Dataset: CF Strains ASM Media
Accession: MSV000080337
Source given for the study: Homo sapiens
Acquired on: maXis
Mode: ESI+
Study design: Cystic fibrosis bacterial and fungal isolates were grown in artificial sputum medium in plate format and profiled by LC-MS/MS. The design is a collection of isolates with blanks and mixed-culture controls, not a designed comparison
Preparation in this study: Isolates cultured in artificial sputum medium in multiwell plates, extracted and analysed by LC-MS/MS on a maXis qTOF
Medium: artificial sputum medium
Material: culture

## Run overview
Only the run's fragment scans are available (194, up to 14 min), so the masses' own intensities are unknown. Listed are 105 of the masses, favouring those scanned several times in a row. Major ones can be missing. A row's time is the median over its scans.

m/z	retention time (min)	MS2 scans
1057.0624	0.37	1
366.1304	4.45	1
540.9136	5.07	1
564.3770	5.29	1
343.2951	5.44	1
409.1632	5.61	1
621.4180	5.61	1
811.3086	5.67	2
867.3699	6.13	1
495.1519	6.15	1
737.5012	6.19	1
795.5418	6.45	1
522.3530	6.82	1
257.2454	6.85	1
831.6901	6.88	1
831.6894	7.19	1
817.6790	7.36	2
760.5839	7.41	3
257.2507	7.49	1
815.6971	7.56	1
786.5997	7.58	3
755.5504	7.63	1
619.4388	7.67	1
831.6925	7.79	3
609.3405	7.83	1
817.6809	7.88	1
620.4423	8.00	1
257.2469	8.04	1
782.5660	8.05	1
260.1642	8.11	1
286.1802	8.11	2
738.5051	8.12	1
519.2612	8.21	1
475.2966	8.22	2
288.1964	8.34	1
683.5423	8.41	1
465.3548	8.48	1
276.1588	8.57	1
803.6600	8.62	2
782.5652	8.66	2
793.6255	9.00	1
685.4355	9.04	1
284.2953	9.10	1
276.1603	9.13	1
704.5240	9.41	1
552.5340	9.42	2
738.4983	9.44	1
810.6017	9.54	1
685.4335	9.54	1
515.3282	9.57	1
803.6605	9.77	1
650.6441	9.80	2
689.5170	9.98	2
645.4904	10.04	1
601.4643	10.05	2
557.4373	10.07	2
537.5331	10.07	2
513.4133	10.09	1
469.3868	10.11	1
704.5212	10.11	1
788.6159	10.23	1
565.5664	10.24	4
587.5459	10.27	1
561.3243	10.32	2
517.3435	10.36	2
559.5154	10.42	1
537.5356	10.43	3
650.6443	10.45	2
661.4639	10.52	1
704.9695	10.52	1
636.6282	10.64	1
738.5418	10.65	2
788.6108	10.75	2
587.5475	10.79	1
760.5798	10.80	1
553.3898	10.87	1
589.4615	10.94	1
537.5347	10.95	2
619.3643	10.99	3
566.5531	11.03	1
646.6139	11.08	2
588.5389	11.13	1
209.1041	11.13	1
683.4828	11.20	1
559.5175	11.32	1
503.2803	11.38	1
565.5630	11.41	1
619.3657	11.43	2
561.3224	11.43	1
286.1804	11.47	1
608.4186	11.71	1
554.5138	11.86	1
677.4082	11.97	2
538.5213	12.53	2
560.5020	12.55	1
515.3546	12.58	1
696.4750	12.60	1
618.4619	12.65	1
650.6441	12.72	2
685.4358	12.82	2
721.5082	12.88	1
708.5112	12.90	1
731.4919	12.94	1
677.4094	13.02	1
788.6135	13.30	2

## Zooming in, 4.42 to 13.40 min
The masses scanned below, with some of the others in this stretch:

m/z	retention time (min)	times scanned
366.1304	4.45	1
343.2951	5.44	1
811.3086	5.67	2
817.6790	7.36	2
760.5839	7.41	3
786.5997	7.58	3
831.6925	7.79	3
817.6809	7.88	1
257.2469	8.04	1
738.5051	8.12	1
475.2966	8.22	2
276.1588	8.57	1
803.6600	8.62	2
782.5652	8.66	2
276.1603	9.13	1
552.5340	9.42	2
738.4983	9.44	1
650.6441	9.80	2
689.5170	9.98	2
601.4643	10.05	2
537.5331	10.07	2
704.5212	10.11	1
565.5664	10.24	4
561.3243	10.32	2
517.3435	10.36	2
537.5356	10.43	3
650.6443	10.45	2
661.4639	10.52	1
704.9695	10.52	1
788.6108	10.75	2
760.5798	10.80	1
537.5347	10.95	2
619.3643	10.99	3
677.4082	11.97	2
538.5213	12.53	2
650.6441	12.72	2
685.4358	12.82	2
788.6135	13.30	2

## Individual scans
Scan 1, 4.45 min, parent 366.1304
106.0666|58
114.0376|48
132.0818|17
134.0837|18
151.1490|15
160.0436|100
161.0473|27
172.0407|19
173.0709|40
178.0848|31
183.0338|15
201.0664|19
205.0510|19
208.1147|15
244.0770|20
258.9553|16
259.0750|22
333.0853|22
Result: Fragments with one fitting formula: 151.1490 C11H19+, 132.0818 C9H10N+.

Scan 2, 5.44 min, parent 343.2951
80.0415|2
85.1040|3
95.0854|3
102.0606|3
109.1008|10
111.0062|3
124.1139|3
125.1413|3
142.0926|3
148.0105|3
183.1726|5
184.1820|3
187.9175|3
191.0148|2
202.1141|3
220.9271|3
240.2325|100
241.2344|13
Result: Composition C19H39N2O3+; not identified further. Estimated probability 0.97. Likely class: Carboxylic acids and derivatives. This scan alone may not settle the call.
Annotated peaks: 109.1008 = C8H13+; 240.2325 = C15H30NO+

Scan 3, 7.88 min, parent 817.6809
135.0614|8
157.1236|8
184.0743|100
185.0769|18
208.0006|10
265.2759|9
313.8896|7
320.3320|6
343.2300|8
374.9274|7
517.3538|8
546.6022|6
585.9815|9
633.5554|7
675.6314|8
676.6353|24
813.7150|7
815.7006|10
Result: Tentative composition C46H94N2O7P+. Estimated probability 0.58.
Annotated peaks: 157.1236 = C9H17O2+; 208.0006 = C5H7NO6P+; 320.3320 = C22H42N+; 633.5554 = C37H78O5P+; 676.6353 = C40H87NO4P+

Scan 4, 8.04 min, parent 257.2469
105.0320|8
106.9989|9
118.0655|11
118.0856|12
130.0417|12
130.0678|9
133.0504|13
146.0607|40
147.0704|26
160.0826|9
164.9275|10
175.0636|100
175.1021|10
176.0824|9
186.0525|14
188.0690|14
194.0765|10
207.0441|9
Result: No annotation.

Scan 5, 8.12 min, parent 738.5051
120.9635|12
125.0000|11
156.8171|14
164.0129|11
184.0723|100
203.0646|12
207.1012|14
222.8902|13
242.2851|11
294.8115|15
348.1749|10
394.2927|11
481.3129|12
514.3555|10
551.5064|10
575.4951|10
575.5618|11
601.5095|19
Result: Tentative composition C41H73NO8P+. Estimated probability 0.65.
Annotated peaks: 125.0000 = C2H6O4P+; 184.0723 = C5H15NO4P+; 207.1012 = C12H15O3+; 242.2851 = C16H36N+; 514.3555 = C31H48NO5+

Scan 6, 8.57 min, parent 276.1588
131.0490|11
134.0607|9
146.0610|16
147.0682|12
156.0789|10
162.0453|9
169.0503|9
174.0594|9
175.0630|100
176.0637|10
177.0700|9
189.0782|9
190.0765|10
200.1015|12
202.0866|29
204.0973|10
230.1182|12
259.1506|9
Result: Likely formula C16H21NO3 ([M+H]+, ion C16H22NO3+). Estimated probability 0.85. Likely class: Quinolines and derivatives.
Ranked candidates for C16H21NO3 [M+H]+: 10% 3-hydroxy-2-(7-hydroxyheptyl)-1H-quinolin-4-one, OCCCCCCCc1nc2ccccc2c(O)c1O (in silico); 90% none of these
Annotated peaks: 131.0490 = C9H7O+; 134.0607 = C8H8NO+; 146.0610 = C9H8NO+; 202.0866 = C12H12NO2+ loss of C4H10O; 230.1182 = C14H16NO2+ loss of C2H6O

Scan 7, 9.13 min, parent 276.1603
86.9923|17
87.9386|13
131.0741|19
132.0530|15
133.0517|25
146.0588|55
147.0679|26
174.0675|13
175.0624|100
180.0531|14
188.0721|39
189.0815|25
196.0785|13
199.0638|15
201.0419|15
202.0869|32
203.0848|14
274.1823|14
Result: Likely formula C16H21NO3 ([M+H]+, ion C16H22NO3+). Estimated probability 0.82.
Annotated peaks: 146.0588 = C9H8NO+; 188.0721 = C11H10NO2+ loss of C5H12O; 202.0869 = C12H12NO2+ loss of C4H10O

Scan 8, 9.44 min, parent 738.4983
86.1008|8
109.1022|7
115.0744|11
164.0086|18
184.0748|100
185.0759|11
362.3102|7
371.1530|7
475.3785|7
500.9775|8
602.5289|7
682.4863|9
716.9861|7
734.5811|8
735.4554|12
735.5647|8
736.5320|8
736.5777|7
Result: Tentative composition C39H74NNaO8P+. Another ion of the same compound would help confirm this. Estimated probability 0.72.
Annotated peaks: 109.1022 = C8H13+; 115.0744 = C6H11O2+; 164.0086 = C2H8NNaO4P+; 602.5289 = C35H73NO4P+; 682.4863 = C38H69NO7P+

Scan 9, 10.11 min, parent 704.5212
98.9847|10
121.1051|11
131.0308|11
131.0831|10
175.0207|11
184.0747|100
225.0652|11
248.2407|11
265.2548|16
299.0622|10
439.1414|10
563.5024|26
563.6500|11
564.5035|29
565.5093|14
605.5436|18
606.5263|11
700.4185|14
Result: Tentative composition C38H75NO8P+. Estimated probability 0.83. Likely class: Glycerophospholipids.
Annotated peaks: 98.9847 = H4O4P+; 265.2548 = C18H33O+; 563.5024 = C36H67O4+

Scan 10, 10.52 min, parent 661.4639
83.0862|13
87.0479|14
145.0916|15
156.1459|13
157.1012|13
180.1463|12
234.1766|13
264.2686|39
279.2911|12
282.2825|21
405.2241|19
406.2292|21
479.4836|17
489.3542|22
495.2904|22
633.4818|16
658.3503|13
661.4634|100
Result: Fragments with one fitting formula: 157.1012 C12H13+, 83.0862 C6H11+.

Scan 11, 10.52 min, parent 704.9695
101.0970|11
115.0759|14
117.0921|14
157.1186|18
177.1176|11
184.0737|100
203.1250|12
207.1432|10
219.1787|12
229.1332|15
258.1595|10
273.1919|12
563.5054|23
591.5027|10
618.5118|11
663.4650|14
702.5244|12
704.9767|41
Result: Fragments with one fitting formula: 117.0921 C6H13O2+, 101.0970 C6H13O+.

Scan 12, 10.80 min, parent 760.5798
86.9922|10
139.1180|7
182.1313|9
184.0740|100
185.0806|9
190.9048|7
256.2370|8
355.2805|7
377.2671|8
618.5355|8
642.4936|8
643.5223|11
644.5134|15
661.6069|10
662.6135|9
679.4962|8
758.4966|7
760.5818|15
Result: Tentatively the lipid PC 34:1 (C42H82NO8P, [M+H]+). Estimated probability 0.65.
Annotated peaks: 184.0740 = C5H15NO4P+; 185.0806 = C9H13O4+; 377.2671 = C23H37O4+; 643.5223 = C41H72O3P+; 662.6135 = C42H80NO4+ loss of H3PO4; 760.5818 = C42H83NO8P+ precursor

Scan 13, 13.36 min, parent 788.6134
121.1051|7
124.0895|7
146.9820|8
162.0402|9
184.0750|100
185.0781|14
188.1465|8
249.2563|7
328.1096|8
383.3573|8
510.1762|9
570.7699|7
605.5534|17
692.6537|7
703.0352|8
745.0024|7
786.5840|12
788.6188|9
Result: Likely formula C44H86NO8P ([M+H]+, ion C44H87NO8P+). Estimated probability 0.75.
Annotated peaks: 162.0402 = C5H8NO5+; 184.0750 = C12H10NO+; 249.2563 = C18H33+; 692.6537 = C44H86NO4+ loss of HO4P; 788.6188 = C44H87NO8P+ precursor

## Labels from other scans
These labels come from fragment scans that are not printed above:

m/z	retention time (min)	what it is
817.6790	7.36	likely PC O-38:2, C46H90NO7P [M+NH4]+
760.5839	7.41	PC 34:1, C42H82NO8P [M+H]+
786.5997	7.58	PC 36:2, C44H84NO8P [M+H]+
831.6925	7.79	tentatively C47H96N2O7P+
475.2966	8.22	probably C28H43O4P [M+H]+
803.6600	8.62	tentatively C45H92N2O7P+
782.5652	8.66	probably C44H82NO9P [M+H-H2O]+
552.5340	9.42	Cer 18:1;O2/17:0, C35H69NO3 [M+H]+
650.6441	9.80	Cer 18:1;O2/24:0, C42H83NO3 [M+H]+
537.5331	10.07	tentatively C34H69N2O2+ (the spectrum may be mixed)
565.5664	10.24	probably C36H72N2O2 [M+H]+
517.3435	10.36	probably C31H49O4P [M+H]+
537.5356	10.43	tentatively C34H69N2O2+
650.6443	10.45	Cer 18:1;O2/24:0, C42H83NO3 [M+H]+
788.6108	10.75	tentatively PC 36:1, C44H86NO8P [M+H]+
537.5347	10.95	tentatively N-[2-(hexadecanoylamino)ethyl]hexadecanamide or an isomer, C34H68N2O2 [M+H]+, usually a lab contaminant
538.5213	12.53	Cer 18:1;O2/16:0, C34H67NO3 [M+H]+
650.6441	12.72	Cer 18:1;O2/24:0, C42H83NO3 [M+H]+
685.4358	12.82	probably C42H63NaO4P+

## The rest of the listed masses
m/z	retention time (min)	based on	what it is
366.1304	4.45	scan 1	no label
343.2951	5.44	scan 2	probably C19H39N2O3+
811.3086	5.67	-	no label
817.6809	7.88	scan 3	tentatively C46H94N2O7P+
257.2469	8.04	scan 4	no label
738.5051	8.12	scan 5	tentatively C41H73NO8P+
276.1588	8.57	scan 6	probably C16H21NO3 [M+H]+
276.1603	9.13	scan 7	probably C16H21NO3 [M+H]+
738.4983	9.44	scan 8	tentatively C39H74NNaO8P+
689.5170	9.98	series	probably a PEG-type polymer or detergent, in a series with steps of C2H4O
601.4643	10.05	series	probably a PEG-type polymer or detergent, in a series with steps of C2H4O
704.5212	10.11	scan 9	tentatively C38H75NO8P+
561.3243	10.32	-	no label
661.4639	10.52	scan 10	no label
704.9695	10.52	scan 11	no label
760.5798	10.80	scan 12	tentatively PC 34:1, C42H82NO8P [M+H]+
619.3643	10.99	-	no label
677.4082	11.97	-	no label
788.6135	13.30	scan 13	probably C44H86NO8P [M+H]+